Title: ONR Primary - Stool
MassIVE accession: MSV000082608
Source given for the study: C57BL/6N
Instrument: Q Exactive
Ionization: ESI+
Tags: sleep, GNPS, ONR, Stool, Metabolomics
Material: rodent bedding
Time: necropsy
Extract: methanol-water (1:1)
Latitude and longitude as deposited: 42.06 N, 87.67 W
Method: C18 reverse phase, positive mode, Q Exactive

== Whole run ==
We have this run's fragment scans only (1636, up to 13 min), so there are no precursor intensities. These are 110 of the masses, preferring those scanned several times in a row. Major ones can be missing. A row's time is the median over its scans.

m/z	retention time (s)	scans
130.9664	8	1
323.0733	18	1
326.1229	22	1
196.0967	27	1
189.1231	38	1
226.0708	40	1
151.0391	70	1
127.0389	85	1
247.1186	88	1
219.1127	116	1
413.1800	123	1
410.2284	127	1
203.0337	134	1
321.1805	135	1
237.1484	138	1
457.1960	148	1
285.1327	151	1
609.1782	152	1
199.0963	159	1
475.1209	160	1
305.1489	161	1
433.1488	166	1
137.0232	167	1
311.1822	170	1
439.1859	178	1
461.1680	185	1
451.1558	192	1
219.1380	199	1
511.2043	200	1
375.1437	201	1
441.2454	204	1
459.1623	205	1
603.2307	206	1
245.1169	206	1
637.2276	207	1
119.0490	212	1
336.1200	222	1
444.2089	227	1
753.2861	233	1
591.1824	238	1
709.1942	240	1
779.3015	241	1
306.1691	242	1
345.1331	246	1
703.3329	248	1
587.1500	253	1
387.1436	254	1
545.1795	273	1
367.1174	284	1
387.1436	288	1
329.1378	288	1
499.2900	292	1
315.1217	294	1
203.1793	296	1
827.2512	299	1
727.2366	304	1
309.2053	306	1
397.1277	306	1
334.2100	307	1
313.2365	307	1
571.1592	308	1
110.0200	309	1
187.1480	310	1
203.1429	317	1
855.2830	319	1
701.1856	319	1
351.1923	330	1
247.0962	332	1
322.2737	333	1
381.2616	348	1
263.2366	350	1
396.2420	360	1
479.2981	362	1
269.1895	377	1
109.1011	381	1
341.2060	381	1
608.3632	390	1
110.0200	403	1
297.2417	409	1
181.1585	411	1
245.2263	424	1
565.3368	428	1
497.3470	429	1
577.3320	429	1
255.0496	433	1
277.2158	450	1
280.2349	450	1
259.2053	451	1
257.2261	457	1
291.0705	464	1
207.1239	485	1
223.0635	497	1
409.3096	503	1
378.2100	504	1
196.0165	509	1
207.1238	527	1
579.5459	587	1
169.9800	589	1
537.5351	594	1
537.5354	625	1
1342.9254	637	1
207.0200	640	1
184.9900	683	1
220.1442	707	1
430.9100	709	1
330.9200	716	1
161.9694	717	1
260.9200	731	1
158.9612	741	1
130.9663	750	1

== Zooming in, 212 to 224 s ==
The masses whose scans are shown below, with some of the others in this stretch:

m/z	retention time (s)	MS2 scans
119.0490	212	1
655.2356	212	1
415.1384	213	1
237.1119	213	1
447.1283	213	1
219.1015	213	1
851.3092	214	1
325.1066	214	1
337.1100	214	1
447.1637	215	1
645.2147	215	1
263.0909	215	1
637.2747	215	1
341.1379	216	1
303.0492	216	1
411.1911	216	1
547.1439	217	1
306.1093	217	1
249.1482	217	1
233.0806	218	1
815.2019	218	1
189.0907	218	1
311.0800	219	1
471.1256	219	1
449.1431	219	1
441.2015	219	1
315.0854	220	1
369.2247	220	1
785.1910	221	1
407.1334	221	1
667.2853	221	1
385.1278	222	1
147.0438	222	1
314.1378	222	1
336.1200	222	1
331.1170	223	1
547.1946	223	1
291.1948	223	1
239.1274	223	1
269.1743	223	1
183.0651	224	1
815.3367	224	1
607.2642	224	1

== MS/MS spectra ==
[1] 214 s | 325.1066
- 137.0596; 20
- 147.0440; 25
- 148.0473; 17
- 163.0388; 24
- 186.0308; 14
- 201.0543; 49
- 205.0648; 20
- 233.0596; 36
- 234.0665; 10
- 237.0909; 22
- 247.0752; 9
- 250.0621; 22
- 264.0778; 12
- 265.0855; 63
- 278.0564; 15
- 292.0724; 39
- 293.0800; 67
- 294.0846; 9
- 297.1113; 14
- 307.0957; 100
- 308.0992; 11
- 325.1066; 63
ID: Ion formula C19H17O5+; adduct and structure open.
Peak assignments:
- 137.0596 C8H9O2+
- 147.0440 C9H7O2+
- 163.0388 C9H7O3+
- 186.0308 C11H6O3+•
- 201.0543 C12H9O3+
- 205.0648 C15H9O+
- 233.0596 C16H9O2+ (loss of C3H8O3)
- 237.0909 C16H13O2+ (loss of C3H4O3)
- 247.0752 C17H11O2+ (loss of C2H6O3)
- 250.0621 C16H10O3+•
- 264.0778 C17H12O3+•
- 265.0855 C17H13O3+ (loss of C2H4O2)
- 278.0564 C17H10O4+•
- 292.0724 C18H12O4+•
- 293.0800 C18H13O4+ (loss of CH4O)
- 297.1113 C18H17O4+ (loss of CO)
- 307.0957 C19H15O4+ (loss of H2O)
- 325.1066 C19H17O5+ (precursor)

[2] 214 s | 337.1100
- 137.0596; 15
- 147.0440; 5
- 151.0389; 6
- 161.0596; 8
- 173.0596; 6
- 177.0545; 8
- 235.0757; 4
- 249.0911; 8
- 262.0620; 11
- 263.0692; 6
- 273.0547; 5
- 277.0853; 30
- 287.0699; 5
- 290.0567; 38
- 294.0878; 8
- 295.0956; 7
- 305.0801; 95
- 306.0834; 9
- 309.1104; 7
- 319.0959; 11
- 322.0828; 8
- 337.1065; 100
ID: Probably not a sample metabolite as such: calcium adduct ion, CaC17H19N3O2+.

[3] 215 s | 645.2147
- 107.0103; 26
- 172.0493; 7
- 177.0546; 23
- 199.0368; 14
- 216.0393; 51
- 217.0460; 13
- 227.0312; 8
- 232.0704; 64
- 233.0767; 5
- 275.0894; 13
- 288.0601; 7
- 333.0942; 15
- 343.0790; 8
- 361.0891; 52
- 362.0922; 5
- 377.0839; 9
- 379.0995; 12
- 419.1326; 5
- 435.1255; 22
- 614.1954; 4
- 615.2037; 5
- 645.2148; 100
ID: Ion C30H38NaO14+, likely [M+Na]+ of C30H38O14; structure open.
Peak assignments:
- 107.0103 C4H4NaO2+
- 172.0493 C9H9NaO2+•
- 177.0546 C10H9O3+
- 199.0368 C10H8NaO3+
- 216.0393 C10H9NaO4+•
- 217.0460 C10H10NaO4+
- 227.0312 C11H8NaO4+
- 232.0704 C11H13NaO4+•
- 275.0894 C13H16NaO5+
- 288.0601 C13H13NaO6+•
- 333.0942 C15H18NaO7+
- 343.0790 C16H16NaO7+
- 361.0891 C16H18NaO8+
- 377.0839 C16H18NaO9+
- 379.0995 C16H20NaO9+
- 419.1326 C21H23O9+
- 435.1255 C19H24NaO10+
- 615.2037 C29H36NaO13+ (loss of CH2O)
- 645.2148 C30H38NaO14+ (precursor)

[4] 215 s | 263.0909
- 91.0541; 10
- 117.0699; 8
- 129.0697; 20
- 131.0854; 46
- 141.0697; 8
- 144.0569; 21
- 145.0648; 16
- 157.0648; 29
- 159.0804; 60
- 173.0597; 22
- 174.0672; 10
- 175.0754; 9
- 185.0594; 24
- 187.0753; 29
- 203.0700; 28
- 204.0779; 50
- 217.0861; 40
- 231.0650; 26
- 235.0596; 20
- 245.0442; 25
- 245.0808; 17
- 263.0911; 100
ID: Ion formula C14H15O5+; adduct and structure open.
Peak assignments:
- 91.0541 C7H7+
- 117.0699 C9H9+
- 129.0697 C10H9+
- 131.0854 C10H11+
- 141.0697 C11H9+
- 144.0569 C10H8O+•
- 145.0648 C10H9O+
- 157.0648 C11H9O+
- 159.0804 C11H11O+
- 173.0597 C11H9O2+ (loss of C3H6O3)
- 174.0672 C11H10O2+•
- 175.0754 C11H11O2+ (loss of C3H4O3)
- 185.0594 C12H9O2+ (loss of C2H6O3)
- 187.0753 C12H11O2+ (loss of C2H4O3)
- 203.0700 C12H11O3+ (loss of C2H4O2)
- 204.0779 C12H12O3+•
- 217.0861 C13H13O3+ (loss of CH2O2)
- 231.0650 C13H11O4+ (loss of CH4O)
- 235.0596 C12H11O5+ (loss of C2H4)
- 245.0808 C14H13O4+ (loss of H2O)
- 263.0911 C14H15O5+ (precursor)

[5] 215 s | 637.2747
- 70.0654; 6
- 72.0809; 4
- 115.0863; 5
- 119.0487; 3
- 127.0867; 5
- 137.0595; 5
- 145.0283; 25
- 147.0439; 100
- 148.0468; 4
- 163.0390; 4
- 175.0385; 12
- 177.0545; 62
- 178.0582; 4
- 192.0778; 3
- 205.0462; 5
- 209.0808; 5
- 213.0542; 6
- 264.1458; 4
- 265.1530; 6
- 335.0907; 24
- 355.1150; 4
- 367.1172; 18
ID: Low-mass fragments fit 115.0863 C5H11N2O+, 70.0654 C4H8N+.

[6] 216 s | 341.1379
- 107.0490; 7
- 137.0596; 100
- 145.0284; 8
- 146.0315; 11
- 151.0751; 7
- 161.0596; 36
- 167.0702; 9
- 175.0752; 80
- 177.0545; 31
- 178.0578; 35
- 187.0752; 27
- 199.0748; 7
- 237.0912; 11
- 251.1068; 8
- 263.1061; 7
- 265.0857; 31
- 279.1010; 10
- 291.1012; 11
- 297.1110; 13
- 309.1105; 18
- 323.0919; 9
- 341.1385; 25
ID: Ion formula C20H21O5+; adduct and structure open.
Peak assignments:
- 107.0490 C7H7O+
- 137.0596 C8H9O2+
- 145.0284 C9H5O2+
- 151.0751 C9H11O2+
- 161.0596 C10H9O2+
- 167.0702 C9H11O3+
- 175.0752 C11H11O2+
- 177.0545 C10H9O3+
- 187.0752 C12H11O2+
- 199.0748 C13H11O2+
- 237.0912 C16H13O2+
- 251.1068 C17H15O2+ (loss of C3H6O3)
- 263.1061 C18H15O2+ (loss of C2H6O3)
- 265.0857 C17H13O3+ (loss of C3H8O2)
- 279.1010 C18H15O3+ (loss of C2H6O2)
- 291.1012 C19H15O3+
- 297.1110 C18H17O4+ (loss of C2H4O)
- 341.1385 C20H21O5+ (precursor)

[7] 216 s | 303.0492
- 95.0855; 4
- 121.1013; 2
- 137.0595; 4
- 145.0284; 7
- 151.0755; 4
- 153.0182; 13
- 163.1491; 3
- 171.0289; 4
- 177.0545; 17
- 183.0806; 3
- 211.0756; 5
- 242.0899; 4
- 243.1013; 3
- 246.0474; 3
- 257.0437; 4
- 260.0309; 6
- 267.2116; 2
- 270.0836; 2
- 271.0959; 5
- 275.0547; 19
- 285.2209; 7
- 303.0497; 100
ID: Ion formula C15H11O7+; adduct and structure open.
Peak assignments:
- 145.0284 C9H5O2+
- 153.0182 C7H5O4+
- 171.0289 C7H7O5+
- 257.0437 C14H9O5+ (loss of CH2O2)
- 260.0309 C13H8O6+•
- 275.0547 C14H11O6+ (loss of CO)
- 303.0497 C15H11O7+ (precursor)

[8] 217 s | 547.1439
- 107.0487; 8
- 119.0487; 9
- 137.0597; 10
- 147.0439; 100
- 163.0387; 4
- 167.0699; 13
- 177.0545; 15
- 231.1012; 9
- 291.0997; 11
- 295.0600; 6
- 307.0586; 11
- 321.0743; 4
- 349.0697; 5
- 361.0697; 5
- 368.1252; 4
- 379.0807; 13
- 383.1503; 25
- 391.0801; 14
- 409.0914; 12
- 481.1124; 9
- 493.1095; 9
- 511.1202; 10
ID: Ion formula C26H27O13+; adduct and structure open.
Peak assignments:
- 107.0487 C7H7O+
- 119.0487 C8H7O+
- 137.0597 C8H9O2+
- 147.0439 C9H7O2+
- 163.0387 C9H7O3+
- 167.0699 C9H11O3+
- 177.0545 C10H9O3+
- 231.1012 C14H15O3+
- 295.0600 C17H11O5+
- 321.0743 C19H13O5+
- 349.0697 C20H13O6+
- 379.0807 C21H15O7+
- 409.0914 C22H17O8+
- 481.1124 C25H21O10+

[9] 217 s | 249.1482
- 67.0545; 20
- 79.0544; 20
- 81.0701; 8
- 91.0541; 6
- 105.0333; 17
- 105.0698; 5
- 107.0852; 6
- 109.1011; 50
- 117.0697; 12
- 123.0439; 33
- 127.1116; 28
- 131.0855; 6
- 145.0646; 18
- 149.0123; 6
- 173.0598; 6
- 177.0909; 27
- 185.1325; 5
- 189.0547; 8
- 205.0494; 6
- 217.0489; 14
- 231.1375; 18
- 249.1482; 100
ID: Ion formula C15H21O3+; adduct and structure open.
Peak assignments:
- 67.0545 C5H7+
- 79.0544 C6H7+
- 81.0701 C6H9+
- 91.0541 C7H7+
- 105.0333 C7H5O+
- 105.0698 C8H9+
- 107.0852 C8H11+
- 109.1011 C8H13+
- 117.0697 C9H9+
- 123.0439 C7H7O2+
- 127.1116 C8H15O+
- 131.0855 C10H11+
- 145.0646 C10H9O+
- 177.0909 C11H13O2+ (loss of C4H8O)
- 185.1325 C14H17+ (loss of CH2O2 + H2O)
- 231.1375 C15H19O2+ (loss of H2O)
- 249.1482 C15H21O3+ (precursor)

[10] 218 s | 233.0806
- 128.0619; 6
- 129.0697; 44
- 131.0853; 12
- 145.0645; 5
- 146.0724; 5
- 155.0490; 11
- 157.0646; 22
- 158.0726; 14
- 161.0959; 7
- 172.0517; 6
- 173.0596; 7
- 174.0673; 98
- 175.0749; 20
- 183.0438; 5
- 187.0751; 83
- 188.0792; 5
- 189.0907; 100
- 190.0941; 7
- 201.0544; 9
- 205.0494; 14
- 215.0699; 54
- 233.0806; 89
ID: Ion C13H13O4+, likely [M+H]+ of C13H12O4; structure open.
Peak assignments:
- 129.0697 C10H9+
- 131.0853 C10H11+
- 145.0645 C10H9O+ (loss of C3H4O3)
- 155.0490 C11H7O+ (loss of C2H6O3)
- 157.0646 C11H9O+ (loss of C2H4O3)
- 158.0726 C11H10O+•
- 161.0959 C11H13O+ (loss of C2O3)
- 173.0596 C11H9O2+ (loss of C2H4O2)
- 174.0673 C11H10O2+•
- 175.0749 C11H11O2+ (loss of C2H2O2)
- 183.0438 C12H7O2+
- 187.0751 C12H11O2+ (loss of CH2O2)
- 189.0907 C12H13O2+ (loss of CO2)
- 201.0544 C12H9O3+ (loss of CH4O)
- 205.0494 C11H9O4+ (loss of C2H4)
- 215.0699 C13H11O3+ (loss of H2O)
- 233.0806 C13H13O4+ (precursor)

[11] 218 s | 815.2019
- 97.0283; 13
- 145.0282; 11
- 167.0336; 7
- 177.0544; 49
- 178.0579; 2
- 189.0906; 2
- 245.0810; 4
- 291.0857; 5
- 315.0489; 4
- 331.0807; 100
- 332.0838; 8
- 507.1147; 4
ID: [M+H]+ of C38H38O20: COc1cc(-c2cc(=O)c3c(O)cc(OC4OC(C(=O)O)C(O)C(O)C4OC4OC(COC(=O)C=Cc5ccc(O)cc5)C(O)C(O)C4O)cc3o2)cc(OC)c1O, or an isomer much like it. Likely class: Flavonoids.
Peak assignments:
- 97.0283 C5H5O2+
- 145.0282 C9H5O2+
- 167.0336 C8H7O4+
- 177.0544 C10H9O3+
- 245.0810 C14H13O4+
- 291.0857 C15H15O6+
- 331.0807 C17H15O7+

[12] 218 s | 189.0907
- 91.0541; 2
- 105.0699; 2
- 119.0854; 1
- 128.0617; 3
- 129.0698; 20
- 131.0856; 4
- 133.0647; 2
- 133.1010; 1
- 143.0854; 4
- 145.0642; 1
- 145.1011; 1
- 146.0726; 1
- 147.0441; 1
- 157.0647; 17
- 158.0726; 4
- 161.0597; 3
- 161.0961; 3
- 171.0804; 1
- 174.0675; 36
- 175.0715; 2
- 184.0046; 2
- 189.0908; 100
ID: Ion formula C12H13O2+; adduct and structure open.
Peak assignments:
- 91.0541 C7H7+ (loss of C5H6O2)
- 105.0699 C8H9+ (loss of C4H4O2)
- 129.0698 C10H9+ (loss of C2H4O2)
- 131.0856 C10H11+ (loss of C2H2O2)
- 133.0647 C9H9O+ (loss of C3H4O)
- 143.0854 C11H11+ (loss of CH2O2)
- 157.0647 C11H9O+ (loss of CH4O)
- 158.0726 C11H10O+•
- 161.0597 C10H9O2+ (loss of C2H4)
- 161.0961 C11H13O+ (loss of CO)
- 174.0675 C11H10O2+•
- 189.0908 C12H13O2+ (precursor)

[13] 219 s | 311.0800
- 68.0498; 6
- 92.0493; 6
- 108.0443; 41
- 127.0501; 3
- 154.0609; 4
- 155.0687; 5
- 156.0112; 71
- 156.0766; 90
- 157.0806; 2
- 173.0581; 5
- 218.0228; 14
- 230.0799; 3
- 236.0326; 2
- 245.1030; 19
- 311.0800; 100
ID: Putatively Sulfadimethoxine (C12H14N4O4S, [M+H]+): COc1cc(NS(=O)(=O)c2ccc(N)cc2)nc(OC)n1 Could also be Sulfadoxine (COc1ncnc(NS(=O)(=O)c2ccc(N)cc2)c1OC). Compound class: Benzenoids / Benzene and substituted derivatives.
Peak assignments:
- 92.0493 C6H6N+
- 108.0443 C6H6NO+
- 127.0501 C5H7N2O2+
- 154.0609 C6H8N3O2+
- 156.0112 C6H6NO2S+
- 156.0766 C6H10N3O2+
- 218.0228 C6H8N3O4S+ (loss of C6H7N)
- 245.1030 C12H13N4O2+ (loss of H2O2S)
- 311.0800 C12H15N4O4S+ (precursor)

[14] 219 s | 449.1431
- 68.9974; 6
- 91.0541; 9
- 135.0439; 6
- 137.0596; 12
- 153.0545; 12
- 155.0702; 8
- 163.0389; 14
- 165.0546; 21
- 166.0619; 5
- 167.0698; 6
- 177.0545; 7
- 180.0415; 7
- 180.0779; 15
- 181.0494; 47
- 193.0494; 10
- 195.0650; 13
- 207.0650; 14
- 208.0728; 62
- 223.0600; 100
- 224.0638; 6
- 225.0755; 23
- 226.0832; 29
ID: Ion C22H25O10+, likely [M+H]+ of C22H24O10; structure open. Likely class: Organooxygen compounds.
Peak assignments:
- 68.9974 C3HO2+
- 91.0541 C7H7+
- 135.0439 C8H7O2+
- 137.0596 C8H9O2+
- 153.0545 C8H9O3+
- 155.0702 C8H11O3+
- 163.0389 C9H7O3+
- 165.0546 C9H9O3+
- 167.0698 C9H11O3+
- 177.0545 C10H9O3+
- 180.0779 C10H12O3+•
- 181.0494 C9H9O4+
- 193.0494 C10H9O4+
- 195.0650 C10H11O4+
- 207.0650 C11H11O4+
- 208.0728 C11H12O4+•
- 223.0600 C11H11O5+
- 225.0755 C11H13O5+
- 226.0832 C11H14O5+•
Possible structures for C22H24O10 [M+H]+ (probability):
- 12% COc1cc(C(=O)C(CO)Oc2c(OC)cc(C=CC(=O)O)cc2OC)cc(OC)c1O (in silico)
- 88% something else

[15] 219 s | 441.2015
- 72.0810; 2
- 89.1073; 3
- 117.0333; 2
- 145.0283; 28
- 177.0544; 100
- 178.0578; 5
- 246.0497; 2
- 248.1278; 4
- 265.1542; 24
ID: Neutral formula C24H28N2O6 ([M+H]+); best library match Diferuloyl putrescine, SMILES COc1cc(C=CC(=O)NCCCCNC(=O)C=Cc2ccc(O)c(OC)c2)ccc1O. Isomers are not excluded. Compound class: Benzenoids > Phenols.
Peak assignments:
- 117.0333 C8H5O+
- 145.0283 C9H5O2+
- 177.0544 C10H9O3+ feruloyl acylium
- 248.1278 C14H18NO3+
- 265.1542 C14H21N2O3+

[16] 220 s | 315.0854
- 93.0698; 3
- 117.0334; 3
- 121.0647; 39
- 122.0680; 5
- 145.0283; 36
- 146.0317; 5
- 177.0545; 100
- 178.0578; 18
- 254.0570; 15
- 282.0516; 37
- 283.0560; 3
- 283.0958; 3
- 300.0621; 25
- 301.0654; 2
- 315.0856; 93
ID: Ion C17H15O6+, likely [M+H]+ of C17H14O6; structure open.
Peak assignments:
- 121.0647 C8H9O+
- 145.0283 C9H5O2+
- 177.0545 C10H9O3+
- 254.0570 C15H10O4+•
- 282.0516 C16H10O5+•
- 300.0621 C16H12O6+•
- 315.0856 C17H15O6+ (precursor)

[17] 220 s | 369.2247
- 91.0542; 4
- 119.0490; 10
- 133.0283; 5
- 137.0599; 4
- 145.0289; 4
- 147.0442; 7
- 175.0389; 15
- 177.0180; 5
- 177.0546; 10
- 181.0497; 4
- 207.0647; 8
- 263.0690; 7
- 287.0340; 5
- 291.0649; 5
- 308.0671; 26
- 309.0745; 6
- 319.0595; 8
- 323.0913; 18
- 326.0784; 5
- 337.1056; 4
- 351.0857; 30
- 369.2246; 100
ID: Tentative composition C18H34NaO6+. Another ion of the same compound would help confirm this.

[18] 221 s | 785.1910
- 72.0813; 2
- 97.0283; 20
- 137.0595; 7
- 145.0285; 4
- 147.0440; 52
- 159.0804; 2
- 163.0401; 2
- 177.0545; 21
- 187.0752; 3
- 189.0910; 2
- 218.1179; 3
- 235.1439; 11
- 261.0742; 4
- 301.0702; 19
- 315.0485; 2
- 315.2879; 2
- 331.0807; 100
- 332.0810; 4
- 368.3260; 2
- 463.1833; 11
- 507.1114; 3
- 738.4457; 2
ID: Ion C37H37O19+, likely [M+H]+ of C37H36O19; structure open. Likely class: Flavonoids.
Peak assignments:
- 97.0283 C5H5O2+
- 137.0595 C8H9O2+
- 147.0440 C9H7O2+
- 177.0545 C10H9O3+
- 301.0702 C16H13O6+
- 331.0807 C17H15O7+

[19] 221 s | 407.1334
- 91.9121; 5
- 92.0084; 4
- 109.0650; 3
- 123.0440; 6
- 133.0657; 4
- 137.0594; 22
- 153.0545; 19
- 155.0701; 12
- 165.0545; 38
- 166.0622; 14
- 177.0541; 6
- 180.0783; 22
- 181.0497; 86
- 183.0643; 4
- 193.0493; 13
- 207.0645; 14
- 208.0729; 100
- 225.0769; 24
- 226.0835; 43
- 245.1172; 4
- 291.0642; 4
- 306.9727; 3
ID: Ion C20H23O9+, likely [M+H]+ of C20H22O9; structure open.
Peak assignments:
- 123.0440 C7H7O2+
- 133.0657 C9H9O+
- 137.0594 C8H9O2+
- 153.0545 C8H9O3+
- 155.0701 C8H11O3+
- 165.0545 C9H9O3+
- 166.0622 C9H10O3+•
- 177.0541 C10H9O3+
- 180.0783 C10H12O3+•
- 181.0497 C9H9O4+
- 193.0493 C10H9O4+
- 207.0645 C11H11O4+
- 208.0729 C11H12O4+•
- 226.0835 C11H14O5+•
Possible structures for C20H22O9 [M+H]+ (probability):
- 13% COc1cc(C(=O)C(CO)Oc2c(OC)cc(C=O)cc2OC)cc(OC)c1O (in silico)
- 87% something else

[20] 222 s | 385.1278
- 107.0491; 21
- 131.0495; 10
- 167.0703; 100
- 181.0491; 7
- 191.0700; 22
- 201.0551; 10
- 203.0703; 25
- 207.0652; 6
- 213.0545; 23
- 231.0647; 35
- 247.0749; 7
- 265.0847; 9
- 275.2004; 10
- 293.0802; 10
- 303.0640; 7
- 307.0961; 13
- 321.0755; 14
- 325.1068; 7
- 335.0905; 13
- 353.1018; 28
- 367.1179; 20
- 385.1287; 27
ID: Ion formula C21H21O7+; adduct and structure open.
Peak assignments:
- 107.0491 C7H7O+
- 131.0495 C9H7O+
- 167.0703 C9H11O3+
- 181.0491 C9H9O4+
- 191.0700 C11H11O3+
- 201.0551 C12H9O3+
- 203.0703 C12H11O3+
- 207.0652 C11H11O4+
- 213.0545 C13H9O3+
- 231.0647 C13H11O4+
- 247.0749 C17H11O2+
- 265.0847 C17H13O3+
- 293.0802 C18H13O4+ (loss of C3H8O3)
- 303.0640 C19H11O4+
- 307.0961 C19H15O4+ (loss of C2H6O3)
- 321.0755 C19H13O5+
- 325.1068 C19H17O5+ (loss of C2H4O2)
- 335.0905 C20H15O5+
- 353.1018 C20H17O6+ (loss of CH4O)
- 367.1179 C21H19O6+ (loss of H2O)
- 385.1287 C21H21O7+ (precursor)

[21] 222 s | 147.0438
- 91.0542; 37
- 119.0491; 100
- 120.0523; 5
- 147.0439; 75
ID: Ion formula C9H7O2+; adduct and structure open. Possibly formed in the source.
Peak assignments:
- 91.0542 C7H7+ (loss of C2O2)
- 119.0491 C8H7O+ (loss of CO)
- 147.0439 C9H7O2+ (precursor)

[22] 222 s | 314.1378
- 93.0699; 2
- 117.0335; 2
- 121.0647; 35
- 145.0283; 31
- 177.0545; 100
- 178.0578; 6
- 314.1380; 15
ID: [M+H]+, C18H19NO4, Oc1ccc(C=CC(=O)NCCc2ccc(O)cc2)cc1OC, feruloyltyramine [level 2]. (Benzenoids > Phenols).
Peak assignments:
- 93.0699 C7H9+
- 117.0335 C8H5O+
- 121.0647 C8H9O+
- 145.0283 C9H5O2+
- 177.0545 C10H9O3+ feruloyl acylium
- 314.1380 C18H20NO4+ (precursor)

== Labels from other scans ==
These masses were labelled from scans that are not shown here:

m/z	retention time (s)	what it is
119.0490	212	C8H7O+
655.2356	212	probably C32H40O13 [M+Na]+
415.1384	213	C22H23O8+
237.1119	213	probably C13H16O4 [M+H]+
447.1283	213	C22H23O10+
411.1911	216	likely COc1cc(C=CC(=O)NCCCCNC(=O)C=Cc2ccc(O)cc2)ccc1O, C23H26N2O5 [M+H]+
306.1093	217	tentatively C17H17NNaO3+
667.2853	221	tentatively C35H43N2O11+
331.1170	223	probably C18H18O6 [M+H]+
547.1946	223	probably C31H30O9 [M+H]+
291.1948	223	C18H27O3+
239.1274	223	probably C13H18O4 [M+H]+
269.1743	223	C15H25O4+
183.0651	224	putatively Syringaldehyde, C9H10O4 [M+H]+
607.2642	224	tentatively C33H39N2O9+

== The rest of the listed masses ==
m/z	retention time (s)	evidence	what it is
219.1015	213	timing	probably [M+H-H2O]+ of the molecule that gives 237.1119 (C13H16O4)
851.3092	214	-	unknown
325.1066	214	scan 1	C19H17O5+
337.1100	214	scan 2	probably a calcium adduct ion
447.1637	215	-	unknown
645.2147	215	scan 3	probably C30H38O14 [M+Na]+
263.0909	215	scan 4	C14H15O5+
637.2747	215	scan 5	unknown
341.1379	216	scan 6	C20H21O5+
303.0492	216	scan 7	C15H11O7+
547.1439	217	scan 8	C26H27O13+
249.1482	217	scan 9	C15H21O3+
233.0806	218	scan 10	probably C13H12O4 [M+H]+
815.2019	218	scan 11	COc1cc(-c2cc(=O)c3c(O)cc(OC4OC(C(=O)O)C(O)C(O)C4OC4OC(COC(=O)C=Cc5ccc(O)cc5)C(O)C(O)C4O)cc3o2)cc(OC)c1O or an isomer, C38H38O20 [M+H]+
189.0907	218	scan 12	C12H13O2+
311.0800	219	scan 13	putatively Sulfadimethoxine or an isomer, C12H14N4O4S [M+H]+, often an added standard
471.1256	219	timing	probably [M+Na]+ of the molecule that gives 449.1431 (C22H24O10)
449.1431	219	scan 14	probably C22H24O10 [M+H]+
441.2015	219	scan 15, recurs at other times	putatively Diferuloyl putrescine, C24H28N2O6 [M+H]+ (perhaps background, or a peak's tail)
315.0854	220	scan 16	probably C17H14O6 [M+H]+
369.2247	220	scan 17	tentatively C18H34NaO6+
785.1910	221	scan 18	probably C37H36O19 [M+H]+
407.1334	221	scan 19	probably C20H22O9 [M+H]+
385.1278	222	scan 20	C21H21O7+
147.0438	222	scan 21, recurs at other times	C9H7O2+ (perhaps background, or a peak's tail)
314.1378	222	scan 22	putatively feruloyltyramine, C18H19NO4 [M+H]+
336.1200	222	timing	probably [M+Na]+ of the molecule that gives 314.1378 (putatively feruloyltyramine)
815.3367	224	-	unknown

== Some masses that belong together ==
- At 213 s, 2 masses probably come from one molecule, C13H16O4: 237.1119 [M+H]+ and 219.1015 [M+H-H2O]+.
- At 219 s, 2 masses probably come from one molecule, C22H24O10: 449.1431 [M+H]+ and 471.1256 [M+Na]+.
- At 222 s, 2 masses probably come from one molecule, putatively feruloyltyramine (C18H19NO4): 314.1378 [M+H]+ and 336.1200 [M+Na]+.